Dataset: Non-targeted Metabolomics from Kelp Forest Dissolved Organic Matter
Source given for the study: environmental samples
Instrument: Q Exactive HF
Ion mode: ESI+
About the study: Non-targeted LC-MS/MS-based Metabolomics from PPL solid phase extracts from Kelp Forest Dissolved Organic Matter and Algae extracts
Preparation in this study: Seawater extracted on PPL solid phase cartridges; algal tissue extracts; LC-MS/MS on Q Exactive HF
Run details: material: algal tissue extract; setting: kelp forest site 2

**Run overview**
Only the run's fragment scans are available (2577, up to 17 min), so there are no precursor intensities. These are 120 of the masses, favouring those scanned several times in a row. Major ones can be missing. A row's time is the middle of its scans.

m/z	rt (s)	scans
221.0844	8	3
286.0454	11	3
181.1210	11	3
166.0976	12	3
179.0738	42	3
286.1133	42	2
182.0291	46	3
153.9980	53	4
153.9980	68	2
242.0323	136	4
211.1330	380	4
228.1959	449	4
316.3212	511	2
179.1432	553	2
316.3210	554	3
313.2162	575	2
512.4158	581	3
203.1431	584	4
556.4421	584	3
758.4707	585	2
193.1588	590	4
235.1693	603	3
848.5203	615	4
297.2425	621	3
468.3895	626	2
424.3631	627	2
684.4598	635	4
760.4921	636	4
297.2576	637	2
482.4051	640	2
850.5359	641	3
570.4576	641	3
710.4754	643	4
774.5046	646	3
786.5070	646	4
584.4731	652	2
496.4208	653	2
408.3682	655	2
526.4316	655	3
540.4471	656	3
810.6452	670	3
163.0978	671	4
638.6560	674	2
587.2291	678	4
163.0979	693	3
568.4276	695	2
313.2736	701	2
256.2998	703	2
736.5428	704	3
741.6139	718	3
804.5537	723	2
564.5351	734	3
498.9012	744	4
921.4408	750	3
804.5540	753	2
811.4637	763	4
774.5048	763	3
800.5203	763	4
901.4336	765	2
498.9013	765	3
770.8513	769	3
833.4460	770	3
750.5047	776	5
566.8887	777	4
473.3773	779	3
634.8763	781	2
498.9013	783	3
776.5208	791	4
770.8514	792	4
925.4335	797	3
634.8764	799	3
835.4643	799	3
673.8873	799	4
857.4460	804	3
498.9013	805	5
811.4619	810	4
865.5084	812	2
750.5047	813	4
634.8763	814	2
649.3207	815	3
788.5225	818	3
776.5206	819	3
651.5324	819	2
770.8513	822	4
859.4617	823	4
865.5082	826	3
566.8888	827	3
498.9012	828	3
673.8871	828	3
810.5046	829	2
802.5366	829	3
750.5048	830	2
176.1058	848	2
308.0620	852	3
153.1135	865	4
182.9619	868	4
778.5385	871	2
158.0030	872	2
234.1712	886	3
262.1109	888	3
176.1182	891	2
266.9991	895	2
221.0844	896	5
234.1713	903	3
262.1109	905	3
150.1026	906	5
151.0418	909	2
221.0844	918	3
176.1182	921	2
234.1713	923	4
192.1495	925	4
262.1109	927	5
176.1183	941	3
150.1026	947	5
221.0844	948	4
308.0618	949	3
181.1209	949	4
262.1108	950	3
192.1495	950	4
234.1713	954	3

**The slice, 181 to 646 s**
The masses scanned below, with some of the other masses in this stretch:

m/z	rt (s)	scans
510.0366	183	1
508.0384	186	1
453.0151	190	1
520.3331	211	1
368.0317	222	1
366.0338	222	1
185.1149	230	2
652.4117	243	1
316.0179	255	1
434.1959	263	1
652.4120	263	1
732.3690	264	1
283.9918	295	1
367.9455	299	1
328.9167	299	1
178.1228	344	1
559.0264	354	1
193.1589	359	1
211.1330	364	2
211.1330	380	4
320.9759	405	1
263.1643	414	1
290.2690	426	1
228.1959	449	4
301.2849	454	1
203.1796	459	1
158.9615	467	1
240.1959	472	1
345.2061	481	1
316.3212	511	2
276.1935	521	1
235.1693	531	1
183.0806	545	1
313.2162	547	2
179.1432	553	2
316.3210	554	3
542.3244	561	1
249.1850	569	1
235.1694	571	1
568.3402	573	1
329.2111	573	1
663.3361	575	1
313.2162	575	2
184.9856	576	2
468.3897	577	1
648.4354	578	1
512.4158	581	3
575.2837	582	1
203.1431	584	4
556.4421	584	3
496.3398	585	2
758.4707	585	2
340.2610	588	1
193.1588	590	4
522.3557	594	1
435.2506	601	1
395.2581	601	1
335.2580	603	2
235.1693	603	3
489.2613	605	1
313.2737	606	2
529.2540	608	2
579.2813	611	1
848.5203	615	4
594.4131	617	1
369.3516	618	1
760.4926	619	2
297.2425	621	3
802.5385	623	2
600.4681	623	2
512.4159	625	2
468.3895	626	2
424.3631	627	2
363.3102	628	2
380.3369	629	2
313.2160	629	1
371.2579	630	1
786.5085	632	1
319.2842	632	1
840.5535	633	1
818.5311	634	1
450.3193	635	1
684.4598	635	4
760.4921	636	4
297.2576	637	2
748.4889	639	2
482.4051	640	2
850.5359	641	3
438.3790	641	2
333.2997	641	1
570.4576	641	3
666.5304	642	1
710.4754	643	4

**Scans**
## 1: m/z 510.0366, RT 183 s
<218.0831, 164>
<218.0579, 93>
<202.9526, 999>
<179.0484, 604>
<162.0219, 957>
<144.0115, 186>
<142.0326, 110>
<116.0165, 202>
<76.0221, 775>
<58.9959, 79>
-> No annotation.

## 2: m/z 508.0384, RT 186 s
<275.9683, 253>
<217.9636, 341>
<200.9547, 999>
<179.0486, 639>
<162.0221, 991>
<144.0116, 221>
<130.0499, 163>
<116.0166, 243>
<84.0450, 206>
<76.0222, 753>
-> Small ions: 130.0499 C5H8NO3+, 84.0450 C4H6NO+. Often a marker: 84.0450 (glutamate or glutamine fragment); isomers are possible.

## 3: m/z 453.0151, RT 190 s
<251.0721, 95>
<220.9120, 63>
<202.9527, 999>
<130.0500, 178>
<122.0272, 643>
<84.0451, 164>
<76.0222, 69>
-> Small ions: 130.0500 C5H8NO3+, 84.0451 C4H6NO+. Often a marker: 84.0451 (glutamate or glutamine fragment); isomers are possible.

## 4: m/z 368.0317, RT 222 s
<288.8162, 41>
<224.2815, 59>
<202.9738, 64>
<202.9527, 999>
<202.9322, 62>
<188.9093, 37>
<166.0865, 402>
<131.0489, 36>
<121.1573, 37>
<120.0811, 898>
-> Small ions: 120.0811 C8H10N+. Often a marker: 120.0811 (phenylalanine immonium); isomers are possible. Candidate ion formulas, none certain: C11H15ClN3O7S+, score 0.23.

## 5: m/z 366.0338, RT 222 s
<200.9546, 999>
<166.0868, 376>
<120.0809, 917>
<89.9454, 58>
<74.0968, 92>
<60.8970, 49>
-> Small ions: 120.0809 C8H10N+, 74.0968 C4H12N+. Often a marker: 120.0809 (phenylalanine immonium); isomers are possible. Candidate ion formulas, none certain: C16H17BrNO4+, score 0.24.

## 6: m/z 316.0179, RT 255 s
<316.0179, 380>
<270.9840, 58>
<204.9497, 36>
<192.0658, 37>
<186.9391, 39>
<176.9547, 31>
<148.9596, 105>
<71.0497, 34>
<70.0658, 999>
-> Best ion formula, uncertain: C12H15BrNO4+.
Peak assignments: 316.0179 C12H15BrNO4+ precursor; 148.9596 C4H6BrO+ (C8H9NO3 lost); 70.0658 C4H8N+

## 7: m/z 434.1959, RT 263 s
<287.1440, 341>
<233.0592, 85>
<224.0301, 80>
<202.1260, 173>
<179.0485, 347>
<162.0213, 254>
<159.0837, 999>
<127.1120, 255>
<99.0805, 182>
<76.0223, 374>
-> Likely formula C18H31N3O7S ([M+H]+, ion C18H32N3O7S+). Class: Carboxylic acids and derivatives.
Chance of each structure for C18H31N3O7S [M+H]+: CCCCCC(=O)CCSCC(NC(=O)CCC(N)C(=O)O)C(=O)NCC(=O)O (in silico): 21%; none of these: 79%
Peak assignments: 287.1440 C13H23N2O3S+ (C5H9NO4 lost); 233.0592 C8H13N2O4S+; 224.0301 C8H6N3O5+; 202.1260 C10H20NOS+; 179.0485 C5H11N2O3S+; 159.0837 C8H15OS+; 127.1120 C8H15O+; 99.0805 C6H11O+; 76.0223 C2H6NS+

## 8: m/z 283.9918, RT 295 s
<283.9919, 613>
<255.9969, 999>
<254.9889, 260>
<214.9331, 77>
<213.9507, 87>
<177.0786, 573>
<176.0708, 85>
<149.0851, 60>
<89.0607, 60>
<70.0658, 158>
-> Best ion formula, uncertain: C11H11BrNO3+.
Peak assignments: 283.9919 C11H11BrNO3+ precursor; 255.9969 C10H11BrNO2+ (CO lost); 254.9889 C10H10BrNO2+•; 213.9507 C7H5BrNO2+ (C4H6O lost); 177.0786 C10H11NO2+•; 176.0708 C10H10NO2+ (CHBrO lost); 70.0658 C4H8N+

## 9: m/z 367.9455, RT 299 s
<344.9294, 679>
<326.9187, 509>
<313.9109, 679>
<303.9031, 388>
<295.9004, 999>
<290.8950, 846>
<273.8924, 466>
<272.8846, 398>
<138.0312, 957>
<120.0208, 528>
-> Likely inorganic or metal-containing ion.

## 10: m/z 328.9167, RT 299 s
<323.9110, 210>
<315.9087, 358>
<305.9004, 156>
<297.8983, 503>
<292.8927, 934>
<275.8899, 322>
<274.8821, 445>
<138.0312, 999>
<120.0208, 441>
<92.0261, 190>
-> Likely inorganic or metal-containing ion.

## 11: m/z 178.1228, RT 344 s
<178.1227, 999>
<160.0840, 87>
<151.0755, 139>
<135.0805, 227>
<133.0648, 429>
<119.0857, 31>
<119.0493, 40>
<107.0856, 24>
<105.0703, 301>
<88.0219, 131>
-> The ion is C11H16NO+.
Peak assignments: 178.1227 C11H16NO+ precursor; 135.0805 C9H11O+ (C2H5N lost); 133.0648 C9H9O+ (C2H7N lost); 119.0857 C9H11+ (C2H5NO lost); 119.0493 C8H7O+ (C3H9N lost); 107.0856 C8H11+ (C3H5NO lost); 105.0703 C8H9+ (C3H7NO lost)

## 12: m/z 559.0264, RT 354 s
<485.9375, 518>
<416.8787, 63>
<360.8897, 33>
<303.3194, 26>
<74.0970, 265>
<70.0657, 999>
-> Small ions: 74.0970 C4H12N+, 70.0657 C4H8N+. Often a marker: 70.0657 (proline immonium); isomers are possible.

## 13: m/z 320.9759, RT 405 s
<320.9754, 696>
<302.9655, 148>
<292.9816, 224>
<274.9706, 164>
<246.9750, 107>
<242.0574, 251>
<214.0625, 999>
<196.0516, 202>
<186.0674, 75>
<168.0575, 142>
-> Likely formula C14H9BrO4 ([M+H]+, ion C14H10BrO4+).
Peak assignments: 320.9754 C14H10BrO4+ precursor; 302.9655 C14H8BrO3+ (H2O lost); 292.9816 C13H10BrO3+ (CO lost); 274.9706 C13H8BrO2+ (CH2O2 lost); 242.0574 C14H10O4+•; 214.0625 C13H10O3+•; 196.0516 C13H8O2+•; 168.0575 C12H8O+•

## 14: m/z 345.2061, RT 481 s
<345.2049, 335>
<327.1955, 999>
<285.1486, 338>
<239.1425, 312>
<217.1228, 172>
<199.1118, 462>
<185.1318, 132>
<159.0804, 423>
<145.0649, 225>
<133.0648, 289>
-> Likely formula C21H28O4 ([M+H]+, ion C21H29O4+).
Chance of each structure for C21H28O4 [M+H]+: Methyl 15-hydroxy-7-oxodehydroabietate, COC(=O)C1(C)CCCC2(C)c3ccc(C(C)(C)O)cc3C(=O)CC12: 8%; CC(C)c1cc2c(cc1C(=O)O)C1(C)CCCC(C)(C(=O)O)C1CC2: 7%; CC12CCC3c4ccc(O)cc4CCC3C1C(CCC(=O)O)CC2O: 4%; CCC(C)(O)c1ccc2c(c1)C(=O)CC1C(C)(C(=O)O)CCCC21C (in silico): 3%; none of these: 78%
Peak assignments: 345.2049 C21H29O4+ precursor; 327.1955 C21H27O3+ (H2O lost); 285.1486 C18H21O3+ (C3H8O lost); 217.1228 C14H17O2+ (C7H12O2 lost); 199.1118 C14H15O+ (C7H14O3 lost); 159.0804 C11H11O+ (C10H18O3 lost); 145.0649 C10H9O+; 133.0648 C9H9O+

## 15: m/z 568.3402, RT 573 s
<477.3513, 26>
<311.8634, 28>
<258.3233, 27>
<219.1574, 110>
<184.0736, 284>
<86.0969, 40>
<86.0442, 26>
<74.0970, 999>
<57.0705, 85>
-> The ion is C30H51NO7P+. Class: Glycerophospholipids.
Peak assignments: 184.0736 C5H15NO4P+; 74.0970 C4H12N+; 57.0705 C4H9+

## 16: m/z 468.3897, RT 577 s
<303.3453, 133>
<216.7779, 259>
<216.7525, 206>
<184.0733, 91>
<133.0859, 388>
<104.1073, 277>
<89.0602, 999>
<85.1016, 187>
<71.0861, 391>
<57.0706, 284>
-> The ion is C24H54NO7+. Class: Organooxygen compounds.
Peak assignments: 85.1016 C6H13+; 71.0861 C5H11+; 57.0706 C4H9+

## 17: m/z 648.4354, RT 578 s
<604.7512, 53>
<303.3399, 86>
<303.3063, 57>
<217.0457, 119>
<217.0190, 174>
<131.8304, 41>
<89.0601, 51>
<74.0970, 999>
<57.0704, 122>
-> Small ions: 89.0601 C4H9O2+, 74.0970 C4H12N+, 57.0704 C4H9+.

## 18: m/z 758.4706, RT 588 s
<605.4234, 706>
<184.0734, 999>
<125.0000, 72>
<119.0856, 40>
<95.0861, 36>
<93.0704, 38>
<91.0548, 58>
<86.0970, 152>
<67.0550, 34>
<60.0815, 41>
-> Small ions: 91.0548 C7H7+, 86.0970 C5H12N+.

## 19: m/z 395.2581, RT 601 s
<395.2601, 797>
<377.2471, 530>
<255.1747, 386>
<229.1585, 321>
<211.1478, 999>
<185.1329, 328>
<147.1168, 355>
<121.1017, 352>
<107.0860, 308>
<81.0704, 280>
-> The ion is C26H35O3+.
Peak assignments: 395.2601 C26H35O3+ precursor; 255.1747 C18H23O+ (C8H12O2 lost); 229.1585 C16H21O+ (C10H14O2 lost); 211.1478 C16H19+ (C10H16O3 lost); 185.1329 C14H17+; 147.1168 C11H15+; 121.1017 C9H13+; 107.0860 C8H11+; 81.0704 C6H9+

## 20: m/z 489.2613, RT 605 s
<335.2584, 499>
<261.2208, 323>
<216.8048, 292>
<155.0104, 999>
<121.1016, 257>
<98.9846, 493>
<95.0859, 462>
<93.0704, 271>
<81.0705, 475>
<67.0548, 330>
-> Best ion formula, uncertain: C24H42O8P+.
Peak assignments: 335.2584 C21H35O3+ (C3H7O5P lost); 155.0104 C3H8O5P+; 121.1016 C9H13+; 98.9846 H4O4P+; 95.0859 C7H11+; 93.0704 C7H9+; 81.0705 C6H9+; 67.0548 C5H7+

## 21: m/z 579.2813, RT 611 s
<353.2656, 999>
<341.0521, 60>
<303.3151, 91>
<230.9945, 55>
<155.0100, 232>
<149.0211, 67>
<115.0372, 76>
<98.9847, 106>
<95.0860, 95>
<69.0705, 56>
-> Best ion formula, uncertain: C25H48NaO11S+.

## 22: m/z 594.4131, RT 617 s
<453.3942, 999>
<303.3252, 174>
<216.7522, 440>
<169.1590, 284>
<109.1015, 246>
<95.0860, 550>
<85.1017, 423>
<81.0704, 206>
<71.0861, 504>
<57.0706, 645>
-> PE 25:0, C30H60NO8P, [M+H]+; phosphatidylethanolamine by its class-specific fragments.
Peak assignments: 453.3942 C28H53O4+ (C2H8NO4P lost); 169.1590 C11H21O+; 109.1015 C8H13+; 95.0860 C7H11+; 85.1017 C6H13+; 81.0704 C6H9+; 71.0861 C5H11+; 57.0706 C4H9+

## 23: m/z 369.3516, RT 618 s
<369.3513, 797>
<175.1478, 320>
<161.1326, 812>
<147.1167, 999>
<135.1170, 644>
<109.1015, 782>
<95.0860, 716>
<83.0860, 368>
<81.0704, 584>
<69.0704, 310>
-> The ion is C27H45+. Class: Steroids and steroid derivatives.
Chance of each structure: Cholestan-3-One, CC(C)CCCC(C)C1CCC2C3CCC4CC(=O)CCC4(C)C3CCC12C as [M+H-H2O]+: 18%; 5-beta-cholestan-3-beta,6-beta-diol, CC(C)CCCC(C)C1CCC2C3CC(O)C4CC(O)CCC4(C)C3CCC12C as [M+H-2H2O]+: 7%; 5beta-cholestane-3alpha,7alpha-diol, CC(C)CCCC(C)C1CCC2C3C(O)CC4CC(O)CCC4(C)C3CCC12C as [M+H-2H2O]+: 6%; 5alpha-Hydroxycholesterol, CC(C)CCCC(C)C1CCC2C3CCC4(O)CC(O)CCC4(C)C3CCC12C as [M+H-2H2O]+: 6%; CC(C)CCCC(C)C1CCC2C3CCC4CC(O)CC(O)C4(C)C3CCC12C as [M+H-2H2O]+: 5%; none of these: 58%
Peak assignments: 369.3513 C27H45+ precursor; 175.1478 C13H19+ (C14H26 lost); 161.1326 C12H17+; 147.1167 C11H15+; 135.1170 C10H15+; 109.1015 C8H13+; 95.0860 C7H11+; 83.0860 C6H11+; 81.0704 C6H9+; 69.0704 C5H9+

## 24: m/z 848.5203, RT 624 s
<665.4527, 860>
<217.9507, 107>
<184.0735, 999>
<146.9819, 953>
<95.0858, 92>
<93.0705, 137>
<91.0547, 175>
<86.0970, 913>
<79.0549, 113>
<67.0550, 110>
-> The ion is C48H76NNaO8P+. Class: Glycerophospholipids.
Peak assignments: 665.4527 C36H67NaO7P+ (C12H9NO lost); 146.9819 C2H5NaO4P+; 95.0858 C7H11+; 93.0705 C7H9+; 91.0547 C7H7+; 86.0970 C5H12N+; 79.0549 C6H7+; 67.0550 C5H7+

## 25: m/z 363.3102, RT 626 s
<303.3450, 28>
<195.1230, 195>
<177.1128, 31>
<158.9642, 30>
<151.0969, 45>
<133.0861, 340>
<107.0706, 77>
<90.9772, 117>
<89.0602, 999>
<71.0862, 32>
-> Likely formula C20H42O5 ([M+H]+, ion C20H43O5+). Class: Organooxygen compounds.
Peak assignments: 195.1230 C8H19O5+ (C12H24 lost); 151.0969 C6H15O4+; 107.0706 C4H11O3+

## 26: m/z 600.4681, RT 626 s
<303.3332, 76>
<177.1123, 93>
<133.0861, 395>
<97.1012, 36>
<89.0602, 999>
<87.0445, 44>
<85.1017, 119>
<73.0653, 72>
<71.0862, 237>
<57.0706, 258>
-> Putatively Polidocanol (C30H62O10, [M+NH4]+): CCCCCCCCCCCCOCCOCCOCCOCCOCCOCCOCCOCCOCCO Chain, branch and double-bond positions are not determined. Class: Organooxygen compounds.
Peak assignments: 177.1123 C8H17O4+; 133.0861 C6H13O3+; 97.1012 C7H13+; 89.0602 C4H9O2+; 87.0445 C4H7O2+; 85.1017 C6H13+; 73.0653 C4H9O+; 71.0862 C5H11+; 57.0706 C4H9+

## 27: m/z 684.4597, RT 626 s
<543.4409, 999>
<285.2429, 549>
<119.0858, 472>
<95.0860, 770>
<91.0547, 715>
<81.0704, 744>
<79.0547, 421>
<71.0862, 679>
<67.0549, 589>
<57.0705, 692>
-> The ion is C37H67NO8P+.
Peak assignments: 543.4409 C35H59O4+ (C2H8NO4P lost); 285.2429 C17H33O3+; 119.0858 C9H11+; 95.0860 C7H11+; 91.0547 C7H7+; 81.0704 C6H9+; 79.0547 C6H7+; 71.0862 C5H11+; 67.0549 C5H7+; 57.0705 C4H9+

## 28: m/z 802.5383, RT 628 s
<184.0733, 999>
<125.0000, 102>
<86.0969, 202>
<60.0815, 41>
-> [M+H]+ of PC 38:8, C46H76NO8P (rule-based lipid annotation).
Peak assignments: 184.0733 C5H15NO4P+; 125.0000 C2H6O4P+; 86.0969 C5H12N+; 60.0815 C3H10N+

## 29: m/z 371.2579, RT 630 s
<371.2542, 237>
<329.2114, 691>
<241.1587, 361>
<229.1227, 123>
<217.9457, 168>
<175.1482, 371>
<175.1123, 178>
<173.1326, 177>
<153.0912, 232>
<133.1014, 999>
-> The ion is C24H35O3+.
Peak assignments: 329.2114 C21H29O3+ (C3H6 lost); 241.1587 C17H21O+ (C7H14O2 lost); 229.1227 C15H17O2+ (C9H18O lost); 175.1482 C13H19+ (C11H16O3 lost); 175.1123 C12H15O+ (C12H20O2 lost); 173.1326 C13H17+ (C11H18O3 lost); 153.0912 C9H13O2+; 133.1014 C10H13+

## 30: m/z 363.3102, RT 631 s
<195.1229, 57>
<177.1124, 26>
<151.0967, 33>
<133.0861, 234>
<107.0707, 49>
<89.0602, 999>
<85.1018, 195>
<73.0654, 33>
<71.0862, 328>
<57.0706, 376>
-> [M+H]+ of 3,6,9,12-Tetraoxatetracosan-1-ol (C20H42O5); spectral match. CCCCCCCCCCCCOCCOCCOCCOCCO Chain isomers are possible.
Peak assignments: 195.1229 C8H19O5+ (C12H24 lost); 151.0967 C6H15O4+; 107.0707 C4H11O3+; 85.1018 C6H13+; 73.0654 C4H9O+; 71.0862 C5H11+; 57.0706 C4H9+

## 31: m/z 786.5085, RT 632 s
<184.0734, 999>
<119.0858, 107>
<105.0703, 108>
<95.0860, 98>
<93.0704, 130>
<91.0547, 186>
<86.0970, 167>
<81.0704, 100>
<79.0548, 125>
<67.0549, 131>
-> The ion is C45H73NO8P+. Class: Glycerophospholipids.
Peak assignments: 184.0734 C5H15NO4P+; 119.0858 C9H11+; 105.0703 C8H9+; 95.0860 C7H11+; 93.0704 C7H9+; 91.0547 C7H7+; 86.0970 C5H12N+; 81.0704 C6H9+; 79.0548 C6H7+; 67.0549 C5H7+

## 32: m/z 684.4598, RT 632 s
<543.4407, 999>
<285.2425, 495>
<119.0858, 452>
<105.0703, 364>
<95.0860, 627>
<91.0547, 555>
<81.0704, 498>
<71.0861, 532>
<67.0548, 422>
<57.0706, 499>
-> The ion is C37H67NO8P+. Class: Glycerophospholipids.
Peak assignments: 285.2425 C17H33O3+; 119.0858 C9H11+; 105.0703 C8H9+; 95.0860 C7H11+; 91.0547 C7H7+; 81.0704 C6H9+; 71.0861 C5H11+; 67.0548 C5H7+; 57.0706 C4H9+

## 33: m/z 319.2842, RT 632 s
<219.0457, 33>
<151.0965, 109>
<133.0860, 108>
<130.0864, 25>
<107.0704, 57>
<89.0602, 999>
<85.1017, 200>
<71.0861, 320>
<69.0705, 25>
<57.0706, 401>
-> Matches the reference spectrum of Triethylene Glycol Monododecyl Ether. Formula C18H38O4, ion [M+H]+, structure CCCCCCCCCCCCOCCOCCOCCO. The spectrum does not place double bonds or branches.
Peak assignments: 151.0965 C6H15O4+ (C12H24 lost); 107.0704 C4H11O3+; 85.1017 C6H13+; 71.0861 C5H11+; 57.0706 C4H9+

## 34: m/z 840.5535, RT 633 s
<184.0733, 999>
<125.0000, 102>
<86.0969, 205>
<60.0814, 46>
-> Best ion formula, uncertain: C47H80NNaO8P+. Another ion of the same compound would help confirm this.
Peak assignments: 86.0969 C5H12N+; 60.0814 C3H10N+

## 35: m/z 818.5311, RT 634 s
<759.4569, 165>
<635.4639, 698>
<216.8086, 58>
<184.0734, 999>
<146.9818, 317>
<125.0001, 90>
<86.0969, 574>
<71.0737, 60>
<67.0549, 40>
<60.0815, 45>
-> Best ion formula, uncertain: C44H78NNaO9P+. Another ion of the same compound would help confirm this.
Peak assignments: 635.4639 C32H69NaO8P+ (C12H9NO lost); 146.9818 C2H5NaO4P+; 86.0969 C5H12N+; 67.0549 C5H7+; 60.0815 C3H10N+

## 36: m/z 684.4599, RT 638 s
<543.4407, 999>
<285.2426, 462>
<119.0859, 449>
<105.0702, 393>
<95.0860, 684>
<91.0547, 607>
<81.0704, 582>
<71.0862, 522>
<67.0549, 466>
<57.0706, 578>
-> The ion is C37H67NO8P+. Class: Glycerophospholipids.
Peak assignments: 543.4407 C35H59O4+ (C2H8NO4P lost); 285.2426 C17H33O3+; 119.0859 C9H11+; 105.0702 C8H9+; 95.0860 C7H11+; 91.0547 C7H7+; 81.0704 C6H9+; 71.0862 C5H11+; 67.0549 C5H7+; 57.0706 C4H9+

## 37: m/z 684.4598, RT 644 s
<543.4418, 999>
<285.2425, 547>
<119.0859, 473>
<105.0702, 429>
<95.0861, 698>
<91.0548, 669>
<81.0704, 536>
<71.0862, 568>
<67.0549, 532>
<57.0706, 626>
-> phosphatidylethanolamine; PE 32:4; C37H66NO8P; [M+H]+. Only the total of carbons and double bonds is known.
Peak assignments: 543.4418 C35H59O4+ (C2H8NO4P lost); 285.2425 C17H33O3+; 119.0859 C9H11+; 105.0702 C8H9+; 95.0861 C7H11+; 91.0548 C7H7+; 81.0704 C6H9+; 71.0862 C5H11+; 67.0549 C5H7+; 57.0706 C4H9+

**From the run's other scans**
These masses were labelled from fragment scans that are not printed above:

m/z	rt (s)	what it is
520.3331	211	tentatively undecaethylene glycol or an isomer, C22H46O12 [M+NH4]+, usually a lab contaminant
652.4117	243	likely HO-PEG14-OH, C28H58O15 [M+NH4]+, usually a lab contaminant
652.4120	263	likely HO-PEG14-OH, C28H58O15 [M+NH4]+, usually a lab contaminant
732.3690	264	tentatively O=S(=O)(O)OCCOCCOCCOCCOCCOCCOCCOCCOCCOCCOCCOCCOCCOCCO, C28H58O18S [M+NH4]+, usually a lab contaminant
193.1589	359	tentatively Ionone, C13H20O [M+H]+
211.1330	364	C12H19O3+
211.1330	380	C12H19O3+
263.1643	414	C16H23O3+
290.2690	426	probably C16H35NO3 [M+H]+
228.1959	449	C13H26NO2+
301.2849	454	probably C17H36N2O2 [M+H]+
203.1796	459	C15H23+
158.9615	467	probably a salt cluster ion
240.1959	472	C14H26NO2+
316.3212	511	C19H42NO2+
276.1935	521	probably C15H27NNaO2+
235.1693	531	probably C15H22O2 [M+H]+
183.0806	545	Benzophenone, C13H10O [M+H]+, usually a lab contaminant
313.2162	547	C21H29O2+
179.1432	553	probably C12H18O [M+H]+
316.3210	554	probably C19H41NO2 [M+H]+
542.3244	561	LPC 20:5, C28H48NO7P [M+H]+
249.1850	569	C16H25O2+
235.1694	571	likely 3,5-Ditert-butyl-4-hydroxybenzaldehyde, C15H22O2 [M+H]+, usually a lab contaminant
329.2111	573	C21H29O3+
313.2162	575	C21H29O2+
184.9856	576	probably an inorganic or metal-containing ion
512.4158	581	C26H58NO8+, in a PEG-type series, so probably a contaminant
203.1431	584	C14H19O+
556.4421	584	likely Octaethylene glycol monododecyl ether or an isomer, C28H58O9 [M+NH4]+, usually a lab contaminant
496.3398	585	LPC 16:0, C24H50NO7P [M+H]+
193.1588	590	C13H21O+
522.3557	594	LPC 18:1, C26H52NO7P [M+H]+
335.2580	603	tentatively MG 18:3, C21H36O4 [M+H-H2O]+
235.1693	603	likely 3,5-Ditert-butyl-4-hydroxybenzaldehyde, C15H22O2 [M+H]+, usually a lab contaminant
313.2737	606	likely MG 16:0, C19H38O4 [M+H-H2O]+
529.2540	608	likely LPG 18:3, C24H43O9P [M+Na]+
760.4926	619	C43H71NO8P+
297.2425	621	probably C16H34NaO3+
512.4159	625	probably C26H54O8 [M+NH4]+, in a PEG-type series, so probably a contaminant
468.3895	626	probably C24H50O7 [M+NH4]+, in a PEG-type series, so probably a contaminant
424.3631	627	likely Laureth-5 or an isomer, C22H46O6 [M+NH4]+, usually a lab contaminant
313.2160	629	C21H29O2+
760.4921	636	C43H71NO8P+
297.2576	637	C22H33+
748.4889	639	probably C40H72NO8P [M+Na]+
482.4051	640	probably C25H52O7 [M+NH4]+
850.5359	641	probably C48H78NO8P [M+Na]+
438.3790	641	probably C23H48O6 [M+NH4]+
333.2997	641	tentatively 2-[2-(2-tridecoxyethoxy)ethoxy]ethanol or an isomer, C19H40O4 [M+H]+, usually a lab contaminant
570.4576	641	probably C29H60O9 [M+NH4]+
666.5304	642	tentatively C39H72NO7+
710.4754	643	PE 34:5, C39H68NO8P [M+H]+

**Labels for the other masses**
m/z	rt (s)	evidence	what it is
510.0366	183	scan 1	not assigned
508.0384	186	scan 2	not assigned
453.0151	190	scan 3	not assigned
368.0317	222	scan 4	not assigned
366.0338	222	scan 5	not assigned
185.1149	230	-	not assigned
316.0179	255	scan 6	tentatively C12H15BrNO4+
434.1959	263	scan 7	probably C18H31N3O7S [M+H]+
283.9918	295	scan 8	tentatively C11H11BrNO3+
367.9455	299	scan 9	probably an inorganic or metal-containing ion
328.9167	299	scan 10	probably an inorganic or metal-containing ion
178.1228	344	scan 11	C11H16NO+
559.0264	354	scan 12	not assigned
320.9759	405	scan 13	probably C14H9BrO4 [M+H]+
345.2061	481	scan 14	probably C21H28O4 [M+H]+
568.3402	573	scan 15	C30H51NO7P+
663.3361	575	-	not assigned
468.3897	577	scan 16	C24H54NO7+, in a PEG-type series, so probably a contaminant
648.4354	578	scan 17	not assigned
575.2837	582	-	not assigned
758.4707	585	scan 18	not assigned
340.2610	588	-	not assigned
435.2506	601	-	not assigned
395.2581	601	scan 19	C26H35O3+
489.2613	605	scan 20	tentatively C24H42O8P+
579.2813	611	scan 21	tentatively C25H48NaO11S+
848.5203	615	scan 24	C48H76NNaO8P+
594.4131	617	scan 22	PE 25:0, C30H60NO8P [M+H]+
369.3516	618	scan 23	C27H45+
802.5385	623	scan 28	PC 38:8, C46H76NO8P [M+H]+
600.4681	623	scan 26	putatively Polidocanol or an isomer, C30H62O10 [M+NH4]+, usually a lab contaminant
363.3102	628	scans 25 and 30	putatively 3,6,9,12-Tetraoxatetracosan-1-ol or an isomer, C20H42O5 [M+H]+, usually a lab contaminant
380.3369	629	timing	probably [M+NH4]+ of the molecule that gives 363.3102 (putatively 3,6,9,12-Tetraoxatetracosan-1-ol or an isomer), usually a lab contaminant
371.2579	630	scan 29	C24H35O3+
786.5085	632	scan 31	C45H73NO8P+
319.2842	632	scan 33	putatively Triethylene Glycol Monododecyl Ether or an isomer, C18H38O4 [M+H]+, usually a lab contaminant
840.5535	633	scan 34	tentatively C47H80NNaO8P+
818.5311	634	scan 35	tentatively C44H78NNaO9P+
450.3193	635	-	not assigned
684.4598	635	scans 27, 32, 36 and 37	PE 32:4, C37H66NO8P [M+H]+

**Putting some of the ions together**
- At 628 s, 2 masses probably come from one molecule, putatively 3,6,9,12-Tetraoxatetracosan-1-ol or an isomer (C20H42O5), usually a lab contaminant: 363.3102 [M+H]+ and 380.3369 [M+NH4]+.